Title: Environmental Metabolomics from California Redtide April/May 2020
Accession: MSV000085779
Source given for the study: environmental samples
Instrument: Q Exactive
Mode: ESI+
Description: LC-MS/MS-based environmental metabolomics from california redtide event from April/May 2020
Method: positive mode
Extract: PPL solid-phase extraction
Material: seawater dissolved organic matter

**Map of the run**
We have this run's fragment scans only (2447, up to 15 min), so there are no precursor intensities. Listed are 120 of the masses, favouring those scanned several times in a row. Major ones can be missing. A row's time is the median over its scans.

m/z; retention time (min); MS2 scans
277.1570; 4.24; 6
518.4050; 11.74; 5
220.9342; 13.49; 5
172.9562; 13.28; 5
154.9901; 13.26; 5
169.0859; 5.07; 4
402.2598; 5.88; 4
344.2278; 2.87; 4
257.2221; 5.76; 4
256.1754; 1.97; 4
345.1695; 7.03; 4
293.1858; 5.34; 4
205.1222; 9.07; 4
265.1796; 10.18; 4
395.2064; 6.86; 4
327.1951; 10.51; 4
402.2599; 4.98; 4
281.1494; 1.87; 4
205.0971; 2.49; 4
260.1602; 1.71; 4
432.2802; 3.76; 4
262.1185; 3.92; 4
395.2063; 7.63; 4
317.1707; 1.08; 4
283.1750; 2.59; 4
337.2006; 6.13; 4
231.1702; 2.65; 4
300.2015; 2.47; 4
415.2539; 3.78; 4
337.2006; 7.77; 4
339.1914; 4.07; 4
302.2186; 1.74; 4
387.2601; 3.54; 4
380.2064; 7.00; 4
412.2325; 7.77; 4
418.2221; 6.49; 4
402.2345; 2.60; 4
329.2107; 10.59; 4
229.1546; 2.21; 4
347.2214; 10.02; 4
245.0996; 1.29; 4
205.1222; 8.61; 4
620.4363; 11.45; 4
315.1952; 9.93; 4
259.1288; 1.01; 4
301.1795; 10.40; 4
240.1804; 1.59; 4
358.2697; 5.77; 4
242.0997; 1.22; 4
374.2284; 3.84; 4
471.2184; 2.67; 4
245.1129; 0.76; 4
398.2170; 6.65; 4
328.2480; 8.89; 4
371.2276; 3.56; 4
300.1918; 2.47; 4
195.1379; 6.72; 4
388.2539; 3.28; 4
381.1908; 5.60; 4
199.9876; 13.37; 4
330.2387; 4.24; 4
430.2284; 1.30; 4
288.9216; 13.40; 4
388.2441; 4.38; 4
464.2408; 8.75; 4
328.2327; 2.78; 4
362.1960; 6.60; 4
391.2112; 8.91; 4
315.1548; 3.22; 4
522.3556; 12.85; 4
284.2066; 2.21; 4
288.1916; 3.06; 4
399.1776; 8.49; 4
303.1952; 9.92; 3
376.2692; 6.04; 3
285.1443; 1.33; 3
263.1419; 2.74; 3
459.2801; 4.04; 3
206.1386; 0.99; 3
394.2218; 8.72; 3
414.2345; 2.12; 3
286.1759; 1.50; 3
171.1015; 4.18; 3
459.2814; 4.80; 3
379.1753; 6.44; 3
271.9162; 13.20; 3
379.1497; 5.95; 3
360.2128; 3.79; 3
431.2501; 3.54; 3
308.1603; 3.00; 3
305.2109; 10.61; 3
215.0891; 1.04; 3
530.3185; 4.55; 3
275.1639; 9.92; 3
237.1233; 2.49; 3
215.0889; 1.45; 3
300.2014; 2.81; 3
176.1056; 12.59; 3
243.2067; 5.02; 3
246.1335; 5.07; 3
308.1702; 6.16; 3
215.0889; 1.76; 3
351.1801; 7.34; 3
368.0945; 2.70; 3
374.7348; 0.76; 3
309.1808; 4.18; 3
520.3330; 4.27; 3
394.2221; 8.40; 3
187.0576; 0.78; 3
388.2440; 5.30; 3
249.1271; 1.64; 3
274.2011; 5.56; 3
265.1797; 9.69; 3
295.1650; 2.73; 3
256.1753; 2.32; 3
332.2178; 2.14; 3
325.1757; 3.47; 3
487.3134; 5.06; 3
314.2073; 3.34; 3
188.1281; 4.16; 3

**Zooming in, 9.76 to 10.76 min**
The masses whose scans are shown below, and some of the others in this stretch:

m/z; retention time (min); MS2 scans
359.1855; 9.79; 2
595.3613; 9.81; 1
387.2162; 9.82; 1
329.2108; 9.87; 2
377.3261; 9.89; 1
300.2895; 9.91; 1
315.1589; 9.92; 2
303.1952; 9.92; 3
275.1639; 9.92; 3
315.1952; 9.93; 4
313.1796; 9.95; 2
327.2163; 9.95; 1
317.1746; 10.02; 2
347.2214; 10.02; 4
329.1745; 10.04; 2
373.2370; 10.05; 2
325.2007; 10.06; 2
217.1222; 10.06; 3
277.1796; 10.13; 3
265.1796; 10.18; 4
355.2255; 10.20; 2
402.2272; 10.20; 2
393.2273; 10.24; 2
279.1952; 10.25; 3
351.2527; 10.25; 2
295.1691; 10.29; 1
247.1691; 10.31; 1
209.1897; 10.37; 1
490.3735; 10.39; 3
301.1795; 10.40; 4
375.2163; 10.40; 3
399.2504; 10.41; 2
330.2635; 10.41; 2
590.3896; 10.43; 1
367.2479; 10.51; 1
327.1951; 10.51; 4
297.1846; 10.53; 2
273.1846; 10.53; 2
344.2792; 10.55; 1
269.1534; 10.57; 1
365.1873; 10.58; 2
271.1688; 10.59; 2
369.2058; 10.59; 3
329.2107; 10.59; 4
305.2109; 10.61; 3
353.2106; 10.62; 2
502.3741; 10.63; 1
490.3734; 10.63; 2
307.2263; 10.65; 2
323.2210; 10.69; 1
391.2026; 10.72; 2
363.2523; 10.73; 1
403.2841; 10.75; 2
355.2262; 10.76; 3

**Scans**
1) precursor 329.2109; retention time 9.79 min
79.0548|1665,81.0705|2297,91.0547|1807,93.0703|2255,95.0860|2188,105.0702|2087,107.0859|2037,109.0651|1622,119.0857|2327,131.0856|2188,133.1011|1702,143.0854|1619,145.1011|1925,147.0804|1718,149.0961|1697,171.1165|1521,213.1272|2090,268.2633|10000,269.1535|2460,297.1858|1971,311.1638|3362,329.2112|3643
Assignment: Ion C21H29O3+, likely [M+H]+ of C21H28O3; structure open.
Ranked candidates for C21H28O3 [M+H]+:
- C=CC1(C)C2C(=O)C=C3C(C)(CCC(=O)OC)C(C(=C)C)CCC321, p=0.15
- C=CC1(C)C=C2CCC(C(=C)C)C(C)(CCC(=O)OC)C2=CC1=O, p=0.05
- C=CC12C=C(C)C(=O)C=C1C(C)(CCC(=O)OC)C(C(=C)C)CC2, p=0.05
- 5-methoxycembra-1E,3E,7E,11Z,15-pentaen-20,10-olide, C=C(C)C1=CC=C(C)C(OC)CC=C(C)CC2C=C(CC1)C(=O)O2, p=0.03
- something else, p=0.72
Peak assignments:
- 79.0548: C6H7+
- 81.0705: C6H9+
- 91.0547: C7H7+
- 93.0703: C7H9+
- 95.0860: C7H11+
- 105.0702: C8H9+
- 107.0859: C8H11+
- 109.0651: C7H9O+
- 119.0857: C9H11+
- 143.0854: C11H11+ (C10H18O3 lost)
- 147.0804: C10H11O+ (C11H18O2 lost)
- 149.0961: C10H13O+ (C11H16O2 lost)
- 171.1165: C13H15+ (C8H14O3 lost)
- 213.1272: C15H17O+ (C6H12O2 lost)
- 269.1535: C18H21O2+ (C3H8O lost)
- 297.1858: C20H25O2+ (CH4O lost)
- 329.2112: precursor

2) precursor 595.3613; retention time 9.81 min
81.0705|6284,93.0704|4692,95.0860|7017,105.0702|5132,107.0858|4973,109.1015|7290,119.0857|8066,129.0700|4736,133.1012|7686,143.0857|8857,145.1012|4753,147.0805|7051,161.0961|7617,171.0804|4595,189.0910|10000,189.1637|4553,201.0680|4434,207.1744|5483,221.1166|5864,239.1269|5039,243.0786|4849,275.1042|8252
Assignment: Fragments with one fitting formula: 143.0857 C11H11+, 129.0700 C10H9+, 119.0857 C9H11+, 109.1015 C8H13+, 107.0858 C8H11+, 105.0702 C8H9+, 95.0860 C7H11+, 93.0704 C7H9+.

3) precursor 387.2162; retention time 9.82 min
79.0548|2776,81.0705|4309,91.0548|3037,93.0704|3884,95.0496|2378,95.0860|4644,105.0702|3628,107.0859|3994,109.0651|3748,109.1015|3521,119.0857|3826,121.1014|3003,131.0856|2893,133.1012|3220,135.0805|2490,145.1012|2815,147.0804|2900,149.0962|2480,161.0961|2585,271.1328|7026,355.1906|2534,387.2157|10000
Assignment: Tentative composition C23H31O5+. Another ion of the same compound would help confirm this.
Peak assignments:
- 79.0548: C6H7+
- 81.0705: C6H9+
- 91.0548: C7H7+
- 93.0704: C7H9+
- 95.0496: C6H7O+
- 95.0860: C7H11+
- 105.0702: C8H9+
- 107.0859: C8H11+
- 109.0651: C7H9O+
- 109.1015: C8H13+
- 119.0857: C9H11+
- 147.0804: C10H11O+
- 149.0962: C10H13O+
- 161.0961: C11H13O+
- 271.1328: C17H19O3+ (C6H12O2 lost)
- 355.1906: C22H27O4+ (CH4O lost)
- 387.2157: precursor

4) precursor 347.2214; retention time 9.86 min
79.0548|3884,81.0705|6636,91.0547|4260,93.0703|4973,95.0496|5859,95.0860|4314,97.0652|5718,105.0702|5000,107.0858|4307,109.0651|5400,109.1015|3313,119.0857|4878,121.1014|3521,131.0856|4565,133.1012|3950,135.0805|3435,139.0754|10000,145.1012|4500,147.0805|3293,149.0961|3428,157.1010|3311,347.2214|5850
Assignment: Ion C21H31O4+, likely [M+H]+ of C21H30O4; structure open.
Peak assignments:
- 79.0548: C6H7+
- 81.0705: C6H9+
- 91.0547: C7H7+
- 93.0703: C7H9+
- 95.0496: C6H7O+
- 95.0860: C7H11+
- 97.0652: C6H9O+
- 105.0702: C8H9+
- 107.0858: C8H11+
- 109.0651: C7H9O+
- 109.1015: C8H13+
- 119.0857: C9H11+
- 139.0754: C8H11O2+
- 147.0805: C10H11O+
- 149.0961: C10H13O+ (C11H18O3 lost)
- 157.1010: C12H13+ (C9H18O4 lost)
- 347.2214: precursor

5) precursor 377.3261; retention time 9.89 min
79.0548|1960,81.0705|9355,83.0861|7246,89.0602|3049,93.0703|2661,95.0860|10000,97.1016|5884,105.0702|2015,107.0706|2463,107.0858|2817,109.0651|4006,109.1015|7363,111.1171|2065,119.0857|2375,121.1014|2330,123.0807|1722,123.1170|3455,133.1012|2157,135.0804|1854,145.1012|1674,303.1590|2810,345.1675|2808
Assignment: Ion C21H45O5+, likely [M+H]+ of C21H44O5; structure open.
Peak assignments:
- 79.0548: C6H7+
- 81.0705: C6H9+
- 83.0861: C6H11+
- 93.0703: C7H9+
- 95.0860: C7H11+
- 97.1016: C7H13+
- 105.0702: C8H9+
- 107.0706: C4H11O3+
- 107.0858: C8H11+
- 109.0651: C7H9O+
- 109.1015: C8H13+
- 111.1171: C8H15+
- 119.0857: C9H11+
- 123.0807: C8H11O+
- 123.1170: C9H15+

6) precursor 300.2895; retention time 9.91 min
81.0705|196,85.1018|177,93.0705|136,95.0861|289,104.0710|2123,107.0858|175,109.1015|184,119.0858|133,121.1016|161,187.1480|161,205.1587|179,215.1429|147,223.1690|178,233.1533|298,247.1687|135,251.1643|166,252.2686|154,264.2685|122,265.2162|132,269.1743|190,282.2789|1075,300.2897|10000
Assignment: Ion C18H38NO2+, likely [M+H]+ of C18H37NO2; structure open.
Peak assignments:
- 81.0705: C6H9+
- 85.1018: C6H13+
- 93.0705: C7H9+
- 95.0861: C7H11+
- 104.0710: C4H10NO2+ (C14H28 lost)
- 107.0858: C8H11+
- 109.1015: C8H13+
- 119.0858: C9H11+
- 252.2686: C17H34N+ (CH4O2 lost)
- 264.2685: C18H34N+ (2 H2O lost)
- 282.2789: C18H36NO+ (H2O lost)
- 300.2897: precursor

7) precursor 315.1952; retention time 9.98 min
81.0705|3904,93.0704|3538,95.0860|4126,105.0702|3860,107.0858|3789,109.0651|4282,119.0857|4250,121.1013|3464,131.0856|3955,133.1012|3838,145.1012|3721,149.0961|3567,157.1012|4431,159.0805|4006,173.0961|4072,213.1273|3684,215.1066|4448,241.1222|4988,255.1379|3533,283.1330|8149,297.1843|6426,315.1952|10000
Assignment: The ion is C20H27O3+.
Peak assignments:
- 81.0705: C6H9+
- 93.0704: C7H9+
- 95.0860: C7H11+
- 105.0702: C8H9+
- 107.0858: C8H11+
- 109.0651: C7H9O+
- 119.0857: C9H11+ (C11H16O3 lost)
- 149.0961: C10H13O+ (C10H14O2 lost)
- 157.1012: C12H13+ (C8H14O3 lost)
- 159.0805: C11H11O+ (C9H16O2 lost)
- 173.0961: C12H13O+ (C8H14O2 lost)
- 213.1273: C15H17O+ (C5H10O2 lost)
- 215.1066: C14H15O2+ (C6H12O lost)
- 241.1222: C16H17O2+ (C4H10O lost)
- 255.1379: C17H19O2+ (C3H8O lost)
- 297.1843: C20H25O2+ (H2O lost)
- 315.1952: precursor

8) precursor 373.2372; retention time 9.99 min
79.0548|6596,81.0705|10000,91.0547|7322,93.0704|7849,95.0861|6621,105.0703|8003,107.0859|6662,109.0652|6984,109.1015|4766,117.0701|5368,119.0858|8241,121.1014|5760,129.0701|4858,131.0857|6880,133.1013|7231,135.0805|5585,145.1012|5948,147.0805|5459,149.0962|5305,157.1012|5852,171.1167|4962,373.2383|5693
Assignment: [M+H]+ of C23H32O4; a weak lead is Prorenoate, CC12CCC(=O)C=C1C1CC1C1C2CCC2(C)C1CCC2(O)CCC(=O)O or something close to it.
Ranked candidates for C23H32O4 [M+H]+:
- Prorenoate, CC12CCC(=O)C=C1C1CC1C1C2CCC2(C)C1CCC2(O)CCC(=O)O, p=0.16
- CCC=CCC(O)C=CC=CCC=CC=CC(C=O)CC=CCCOC=O, p=0.06
- something else, p=0.78
Peak assignments:
- 79.0548: C6H7+
- 81.0705: C6H9+
- 91.0547: C7H7+
- 93.0704: C7H9+
- 95.0861: C7H11+
- 105.0703: C8H9+
- 107.0859: C8H11+
- 109.0652: C7H9O+
- 109.1015: C8H13+
- 117.0701: C9H9+
- 119.0858: C9H11+
- 129.0701: C10H9+
- 147.0805: C10H11O+
- 149.0962: C10H13O+
- 157.1012: C12H13+
- 171.1167: C13H15+
- 373.2383: precursor

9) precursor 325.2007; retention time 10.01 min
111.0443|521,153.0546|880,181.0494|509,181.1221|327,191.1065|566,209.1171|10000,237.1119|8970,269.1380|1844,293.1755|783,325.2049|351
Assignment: Ion C18H29O5+, likely [M+H]+ of C18H28O5; structure open.
Peak assignments:
- 111.0443: C6H7O2+
- 153.0546: C8H9O3+ (C10H20O2 lost)
- 181.0494: C9H9O4+ (C9H20O lost)
- 191.1065: C12H15O2+ (C6H14O3 lost)
- 209.1171: C12H17O3+ (C6H12O2 lost)
- 237.1119: C13H17O4+ (C5H12O lost)
- 269.1380: C14H21O5+ (C4H8 lost)
- 293.1755: C17H25O4+ (CH4O lost)
- 325.2049: precursor

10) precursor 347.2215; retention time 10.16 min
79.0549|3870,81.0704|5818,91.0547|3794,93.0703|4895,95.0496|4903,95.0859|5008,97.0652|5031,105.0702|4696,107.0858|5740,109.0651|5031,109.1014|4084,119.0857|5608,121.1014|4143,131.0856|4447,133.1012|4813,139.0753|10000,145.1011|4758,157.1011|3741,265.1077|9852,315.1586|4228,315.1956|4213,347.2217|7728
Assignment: Ion C21H31O4+, likely [M+H]+ of C21H30O4; structure open.
Peak assignments:
- 79.0549: C6H7+
- 81.0704: C6H9+
- 91.0547: C7H7+
- 93.0703: C7H9+
- 95.0496: C6H7O+
- 95.0859: C7H11+
- 97.0652: C6H9O+
- 105.0702: C8H9+
- 107.0858: C8H11+
- 109.0651: C7H9O+
- 109.1014: C8H13+
- 119.0857: C9H11+
- 139.0753: C8H11O2+
- 157.1011: C12H13+ (C9H18O4 lost)
- 315.1956: C20H27O3+ (CH4O lost)
- 347.2217: precursor

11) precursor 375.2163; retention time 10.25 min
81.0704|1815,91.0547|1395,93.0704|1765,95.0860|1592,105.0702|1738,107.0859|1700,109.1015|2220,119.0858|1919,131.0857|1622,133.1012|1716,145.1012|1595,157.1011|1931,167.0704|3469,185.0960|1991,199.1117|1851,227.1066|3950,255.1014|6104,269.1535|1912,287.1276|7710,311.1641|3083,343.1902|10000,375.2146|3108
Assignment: Ion C22H31O5+, likely [M+H]+ of C22H30O5; structure open.
Peak assignments:
- 81.0704: C6H9+
- 91.0547: C7H7+
- 93.0704: C7H9+
- 95.0860: C7H11+
- 105.0702: C8H9+
- 107.0859: C8H11+
- 109.1015: C8H13+
- 119.0858: C9H11+
- 157.1011: C12H13+
- 167.0704: C9H11O3+
- 185.0960: C13H13O+ (C9H18O4 lost)
- 199.1117: C14H15O+ (C8H16O4 lost)
- 227.1066: C15H15O2+ (C7H16O3 lost)
- 269.1535: C18H21O2+ (C4H10O3 lost)
- 287.1276: C17H19O4+ (C5H12O lost)
- 311.1641: C20H23O3+
- 343.1902: C21H27O4+ (CH4O lost)
- 375.2146: precursor

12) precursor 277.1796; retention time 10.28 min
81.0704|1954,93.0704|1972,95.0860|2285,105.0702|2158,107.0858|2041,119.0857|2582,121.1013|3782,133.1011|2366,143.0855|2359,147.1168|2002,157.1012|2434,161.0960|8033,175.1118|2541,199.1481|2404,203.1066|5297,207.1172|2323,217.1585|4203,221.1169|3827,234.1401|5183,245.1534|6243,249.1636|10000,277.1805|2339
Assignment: The ion is C17H25O3+.
Peak assignments:
- 81.0704: C6H9+ (C11H16O3 lost)
- 93.0704: C7H9+ (C10H16O3 lost)
- 95.0860: C7H11+ (C10H14O3 lost)
- 105.0702: C8H9+ (C9H16O3 lost)
- 107.0858: C8H11+ (C9H14O3 lost)
- 119.0857: C9H11+ (C8H14O3 lost)
- 143.0855: C11H11+ (C6H14O3 lost)
- 147.1168: C11H15+ (C6H10O3 lost)
- 157.1012: C12H13+ (C5H12O3 lost)
- 161.0960: C11H13O+ (C6H12O2 lost)
- 175.1118: C12H15O+ (C5H10O2 lost)
- 199.1481: C15H19+ (C2H6O3 lost)
- 203.1066: C13H15O2+ (C4H10O lost)
- 207.1172: C16H15+
- 217.1585: C15H21O+ (C2H4O2 lost)
- 221.1169: C13H17O3+ (C4H8 lost)
- 245.1534: C16H21O2+ (CH4O lost)
- 277.1805: precursor

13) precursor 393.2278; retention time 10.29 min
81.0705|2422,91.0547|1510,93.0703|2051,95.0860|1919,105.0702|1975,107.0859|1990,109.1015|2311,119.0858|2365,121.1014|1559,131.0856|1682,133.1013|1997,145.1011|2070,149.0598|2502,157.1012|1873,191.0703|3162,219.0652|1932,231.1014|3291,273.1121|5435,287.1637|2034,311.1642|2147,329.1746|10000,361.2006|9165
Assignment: Ion C22H33O6+, likely [M+H]+ of C22H32O6; structure open.
Peak assignments:
- 81.0705: C6H9+
- 91.0547: C7H7+
- 93.0703: C7H9+
- 95.0860: C7H11+
- 105.0702: C8H9+
- 107.0859: C8H11+
- 109.1015: C8H13+
- 119.0858: C9H11+
- 149.0598: C9H9O2+
- 157.1012: C12H13+
- 191.0703: C11H11O3+
- 219.0652: C12H11O4+ (C10H22O2 lost)
- 231.1014: C14H15O3+ (C8H18O3 lost)
- 287.1637: C18H23O3+ (C4H10O3 lost)
- 311.1642: C20H23O3+
- 329.1746: C20H25O4+
- 361.2006: C21H29O5+ (CH4O lost)

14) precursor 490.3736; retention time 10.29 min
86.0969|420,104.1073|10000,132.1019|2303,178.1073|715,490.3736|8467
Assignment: Likely LDGCC 16:0, CCCCCCCCCCCCCCCC(=O)OCC(O)COC(OCC[N+](C)(C)C)C(=O)[O-] or a close isomer (C26H51NO7, [M+H]+).
Peak assignments:
- 86.0969: C5H12N+
- 104.1073: C5H14NO+
- 132.1019: C6H14NO2+
- 178.1073: C7H16NO4+
- 490.3736: precursor

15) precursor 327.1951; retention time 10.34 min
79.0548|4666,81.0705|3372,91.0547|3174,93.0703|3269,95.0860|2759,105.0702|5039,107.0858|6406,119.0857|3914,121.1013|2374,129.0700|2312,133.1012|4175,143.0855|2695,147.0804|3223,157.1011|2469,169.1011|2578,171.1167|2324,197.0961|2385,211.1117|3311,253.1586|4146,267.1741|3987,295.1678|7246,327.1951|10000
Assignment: The ion is C21H27O3+.
Peak assignments:
- 79.0548: C6H7+
- 81.0705: C6H9+
- 91.0547: C7H7+
- 93.0703: C7H9+
- 95.0860: C7H11+
- 105.0702: C8H9+
- 107.0858: C8H11+
- 119.0857: C9H11+
- 129.0700: C10H9+ (C11H18O3 lost)
- 143.0855: C11H11+ (C10H16O3 lost)
- 147.0804: C10H11O+ (C11H16O2 lost)
- 157.1011: C12H13+ (C9H14O3 lost)
- 169.1011: C13H13+ (C8H14O3 lost)
- 171.1167: C13H15+ (C8H12O3 lost)
- 197.0961: C14H13O+ (C7H14O2 lost)
- 211.1117: C15H15O+ (C6H12O2 lost)
- 253.1586: C18H21O+ (C3H6O2 lost)
- 267.1741: C19H23O+ (C2H4O2 lost)
- 327.1951: precursor

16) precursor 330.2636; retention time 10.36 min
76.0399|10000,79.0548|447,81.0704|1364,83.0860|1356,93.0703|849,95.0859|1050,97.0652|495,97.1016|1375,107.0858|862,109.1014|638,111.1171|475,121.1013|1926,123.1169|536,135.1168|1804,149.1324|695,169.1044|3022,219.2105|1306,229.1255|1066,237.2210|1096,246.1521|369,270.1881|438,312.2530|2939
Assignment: [M+H]+ of C18H35NO4; a weak lead is 3-hydroxyhexadecanoyl glycine, CCCCCCCCCCCCCC(O)CC(=O)NCC(=O)O or something close to it. Likely class: Carboxylic acids and derivatives.
Peak assignments:
- 76.0399: C2H6NO2+
- 79.0548: C6H7+
- 81.0704: C6H9+
- 83.0860: C6H11+
- 93.0703: C7H9+
- 95.0859: C7H11+
- 97.0652: C6H9O+
- 97.1016: C7H13+
- 107.0858: C8H11+
- 109.1014: C8H13+
- 111.1171: C8H15+
- 123.1169: C9H15+
- 135.1168: C10H15+
- 149.1324: C11H17+
- 219.2105: C16H27+
- 237.2210: C16H29O+ (C2H7NO3 lost)
- 312.2530: C18H34NO3+ (H2O lost)

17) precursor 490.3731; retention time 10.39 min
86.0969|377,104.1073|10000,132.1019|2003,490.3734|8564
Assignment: Likely LDGCC 16:0, CCCCCCCCCCCCCCCC(=O)OCC(O)COC(OCC[N+](C)(C)C)C(=O)[O-] or a close isomer (C26H51NO7, [M+H]+).
Peak assignments:
- 104.1073: C5H14NO+
- 132.1019: C6H14NO2+
- 490.3734: precursor

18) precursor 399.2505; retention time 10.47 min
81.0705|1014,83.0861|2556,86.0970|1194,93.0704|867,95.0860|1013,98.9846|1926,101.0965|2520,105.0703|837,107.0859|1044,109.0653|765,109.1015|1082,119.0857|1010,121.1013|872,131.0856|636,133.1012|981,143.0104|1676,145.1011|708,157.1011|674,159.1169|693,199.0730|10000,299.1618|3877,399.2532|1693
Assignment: Fragments with one fitting formula: 159.1169 C12H15+, 157.1011 C12H13+, 119.0857 C9H11+, 109.1015 C8H13+, 109.0653 C7H9O+, 107.0859 C8H11+, 105.0703 C8H9+, 101.0965 C6H13O+, 95.0860 C7H11+, 93.0704 C7H9+, 86.0970 C5H12N+.

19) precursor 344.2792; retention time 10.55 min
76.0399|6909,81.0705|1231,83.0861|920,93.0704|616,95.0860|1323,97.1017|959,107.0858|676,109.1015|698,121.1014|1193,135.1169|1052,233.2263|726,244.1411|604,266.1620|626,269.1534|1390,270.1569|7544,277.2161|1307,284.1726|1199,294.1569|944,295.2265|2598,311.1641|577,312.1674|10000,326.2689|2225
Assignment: The ion is C19H38NO4+.

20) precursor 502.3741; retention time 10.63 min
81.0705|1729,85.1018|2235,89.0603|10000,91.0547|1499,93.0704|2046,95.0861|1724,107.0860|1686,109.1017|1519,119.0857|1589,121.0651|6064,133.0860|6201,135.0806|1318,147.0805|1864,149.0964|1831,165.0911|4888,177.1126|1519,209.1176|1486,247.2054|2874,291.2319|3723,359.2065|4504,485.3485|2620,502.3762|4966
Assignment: [M+NH4]+ of C27H48O7; a weak lead is CCCCCCCCCc1ccc(OCCOCCOCCOCCOCCOCCO)cc1 or something close to it.
Ranked candidates for C27H48O7 [M+NH4]+:
- CCCCCCCCCc1ccc(OCCOCCOCCOCCOCCOCCO)cc1, p=0.19
- CCCCCCC(C)(C)c1ccc(OCCOCCOCCOCCOCCOCCO)cc1, p=0.06
- CCCCCCCCCc1ccccc1OCCOCCOCCOCCOCCOCCO, p=0.03
- something else, p=0.72
Peak assignments:
- 81.0705: C6H9+
- 85.1018: C6H13+
- 91.0547: C7H7+
- 93.0704: C7H9+
- 95.0861: C7H11+
- 107.0860: C8H11+
- 109.1017: C8H13+
- 119.0857: C9H11+
- 121.0651: C8H9O+
- 147.0805: C10H11O+
- 149.0964: C10H13O+
- 165.0911: C10H13O2+
- 209.1176: C12H17O3+
- 247.2054: C17H27O+
- 359.2065: C18H31O7+ (C9H21N lost)
- 485.3485: C27H49O7+ (NH3 lost)
- 502.3762: precursor

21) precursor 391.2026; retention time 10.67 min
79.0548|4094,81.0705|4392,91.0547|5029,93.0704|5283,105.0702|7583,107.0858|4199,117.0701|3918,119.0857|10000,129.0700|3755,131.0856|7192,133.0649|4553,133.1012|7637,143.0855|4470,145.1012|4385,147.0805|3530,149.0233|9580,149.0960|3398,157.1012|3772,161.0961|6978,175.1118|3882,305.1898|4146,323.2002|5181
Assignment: Fragments with one fitting formula: 157.1012 C12H13+, 149.0960 C10H13O+, 143.0855 C11H11+, 129.0700 C10H9+, 119.0857 C9H11+, 117.0701 C9H9+, 107.0858 C8H11+, 105.0702 C8H9+, 93.0704 C7H9+, 91.0547 C7H7+. Possible markers: 91.0547 (benzyl or tropylium). Ranked ion formulas (unconfirmed): C22H32O4P+ 0.16.

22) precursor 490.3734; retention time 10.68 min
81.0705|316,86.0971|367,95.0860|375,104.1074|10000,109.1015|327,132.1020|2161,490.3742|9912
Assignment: [M+H]+ of C26H51NO7; a weak lead is LDGCC 16:0, CCCCCCCCCCCCCCCC(=O)OCC(O)COC(OCC[N+](C)(C)C)C(=O)[O-] or something close to it.
Peak assignments:
- 104.1074: C5H14NO+
- 132.1020: C6H14NO2+
- 490.3742: precursor

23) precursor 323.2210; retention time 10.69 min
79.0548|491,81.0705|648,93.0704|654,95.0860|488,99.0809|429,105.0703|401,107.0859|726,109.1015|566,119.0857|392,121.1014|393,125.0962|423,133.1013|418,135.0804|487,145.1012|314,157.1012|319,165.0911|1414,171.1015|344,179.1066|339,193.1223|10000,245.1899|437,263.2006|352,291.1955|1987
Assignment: Ion C19H31O4+, likely [M+H]+ of C19H30O4; structure open.
Peak assignments:
- 79.0548: C6H7+
- 81.0705: C6H9+
- 93.0704: C7H9+
- 95.0860: C7H11+
- 99.0809: C6H11O+
- 105.0703: C8H9+
- 107.0859: C8H11+
- 109.1015: C8H13+
- 125.0962: C8H13O+ (C11H18O3 lost)
- 165.0911: C10H13O2+ (C9H18O2 lost)
- 193.1223: C12H17O2+ (C7H14O2 lost)
- 245.1899: C17H25O+ (C2H6O3 lost)
- 291.1955: C18H27O3+ (CH4O lost)

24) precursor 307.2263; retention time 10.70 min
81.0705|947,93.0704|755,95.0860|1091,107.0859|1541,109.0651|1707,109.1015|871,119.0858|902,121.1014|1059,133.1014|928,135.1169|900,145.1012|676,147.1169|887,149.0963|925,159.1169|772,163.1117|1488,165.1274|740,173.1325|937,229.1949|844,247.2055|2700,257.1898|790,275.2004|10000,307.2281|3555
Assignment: Ion C19H31O3+, likely [M+H]+ of C19H30O3; structure open.
Peak assignments:
- 81.0705: C6H9+
- 93.0704: C7H9+
- 95.0860: C7H11+
- 107.0859: C8H11+
- 109.0651: C7H9O+ (C12H22O2 lost)
- 109.1015: C8H13+ (C11H18O3 lost)
- 119.0858: C9H11+ (C10H20O3 lost)
- 135.1169: C10H15+ (C9H16O3 lost)
- 147.1169: C11H15+ (C8H16O3 lost)
- 149.0963: C10H13O+ (C9H18O2 lost)
- 159.1169: C12H15+ (C7H16O3 lost)
- 163.1117: C11H15O+ (C8H16O2 lost)
- 165.1274: C11H17O+ (C8H14O2 lost)
- 173.1325: C13H17+ (C6H14O3 lost)
- 229.1949: C17H25+ (C2H6O3 lost)
- 247.2055: C17H27O+ (C2H4O2 lost)
- 257.1898: C18H25O+
- 275.2004: C18H27O2+ (CH4O lost)
- 307.2281: precursor

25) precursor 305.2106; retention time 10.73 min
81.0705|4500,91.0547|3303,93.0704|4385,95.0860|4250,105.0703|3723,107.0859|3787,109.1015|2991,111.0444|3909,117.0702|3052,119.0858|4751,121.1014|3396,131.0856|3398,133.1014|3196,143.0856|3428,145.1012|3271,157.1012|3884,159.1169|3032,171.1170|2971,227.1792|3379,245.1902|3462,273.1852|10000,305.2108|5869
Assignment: The ion is C19H29O3+.
Peak assignments:
- 81.0705: C6H9+
- 91.0547: C7H7+
- 93.0704: C7H9+
- 95.0860: C7H11+
- 105.0703: C8H9+
- 107.0859: C8H11+ (C11H18O3 lost)
- 109.1015: C8H13+ (C11H16O3 lost)
- 111.0444: C6H7O2+ (C13H22O lost)
- 117.0702: C9H9+ (C10H20O3 lost)
- 119.0858: C9H11+ (C10H18O3 lost)
- 143.0856: C11H11+ (C8H18O3 lost)
- 157.1012: C12H13+ (C7H16O3 lost)
- 159.1169: C12H15+ (C7H14O3 lost)
- 171.1170: C13H15+ (C6H14O3 lost)
- 227.1792: C17H23+ (C2H6O3 lost)
- 245.1902: C17H25O+ (C2H4O2 lost)
- 273.1852: C18H25O2+ (CH4O lost)
- 305.2108: precursor

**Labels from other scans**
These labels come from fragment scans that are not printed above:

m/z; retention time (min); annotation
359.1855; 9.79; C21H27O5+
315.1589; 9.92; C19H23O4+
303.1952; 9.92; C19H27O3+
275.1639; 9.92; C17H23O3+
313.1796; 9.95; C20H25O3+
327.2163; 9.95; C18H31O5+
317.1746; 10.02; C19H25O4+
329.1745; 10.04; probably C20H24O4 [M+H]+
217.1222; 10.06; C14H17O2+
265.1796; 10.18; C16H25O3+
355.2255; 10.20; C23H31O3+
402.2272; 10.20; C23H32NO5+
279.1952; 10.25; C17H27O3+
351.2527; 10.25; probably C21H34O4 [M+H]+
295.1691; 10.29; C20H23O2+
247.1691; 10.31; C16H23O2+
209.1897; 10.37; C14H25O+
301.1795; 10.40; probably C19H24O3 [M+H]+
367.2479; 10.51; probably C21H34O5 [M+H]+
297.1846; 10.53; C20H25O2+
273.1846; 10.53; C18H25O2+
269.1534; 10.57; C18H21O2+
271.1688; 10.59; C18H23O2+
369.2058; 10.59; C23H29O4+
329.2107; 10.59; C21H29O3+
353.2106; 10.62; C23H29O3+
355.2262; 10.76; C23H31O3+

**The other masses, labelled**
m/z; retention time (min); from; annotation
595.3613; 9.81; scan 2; not assigned
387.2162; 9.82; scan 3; tentatively C23H31O5+
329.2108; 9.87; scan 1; probably C21H28O3 [M+H]+
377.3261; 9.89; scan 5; probably C21H44O5 [M+H]+
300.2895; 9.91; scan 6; probably C18H37NO2 [M+H]+
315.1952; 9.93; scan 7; C20H27O3+
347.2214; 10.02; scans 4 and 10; probably C21H30O4 [M+H]+
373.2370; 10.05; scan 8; tentatively Prorenoate or an isomer, C23H32O4 [M+H]+
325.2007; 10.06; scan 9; probably C18H28O5 [M+H]+
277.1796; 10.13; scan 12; C17H25O3+
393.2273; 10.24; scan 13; probably C22H32O6 [M+H]+
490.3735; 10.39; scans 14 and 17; likely LDGCC 16:0 or an isomer, C26H51NO7 [M+H]+
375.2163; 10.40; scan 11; probably C22H30O5 [M+H]+
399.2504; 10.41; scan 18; not assigned
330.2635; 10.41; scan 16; tentatively 3-hydroxyhexadecanoyl glycine or an isomer, C18H35NO4 [M+H]+
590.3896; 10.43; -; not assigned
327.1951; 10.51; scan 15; C21H27O3+
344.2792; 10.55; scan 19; probably C19H38NO4+
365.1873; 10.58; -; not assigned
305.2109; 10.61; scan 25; C19H29O3+
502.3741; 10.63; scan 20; tentatively CCCCCCCCCc1ccc(OCCOCCOCCOCCOCCOCCO)cc1 or an isomer, C27H48O7 [M+NH4]+, usually a lab contaminant
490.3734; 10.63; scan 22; tentatively LDGCC 16:0 or an isomer, C26H51NO7 [M+H]+
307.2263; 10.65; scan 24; probably C19H30O3 [M+H]+
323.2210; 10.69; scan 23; probably C19H30O4 [M+H]+
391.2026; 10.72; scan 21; not assigned
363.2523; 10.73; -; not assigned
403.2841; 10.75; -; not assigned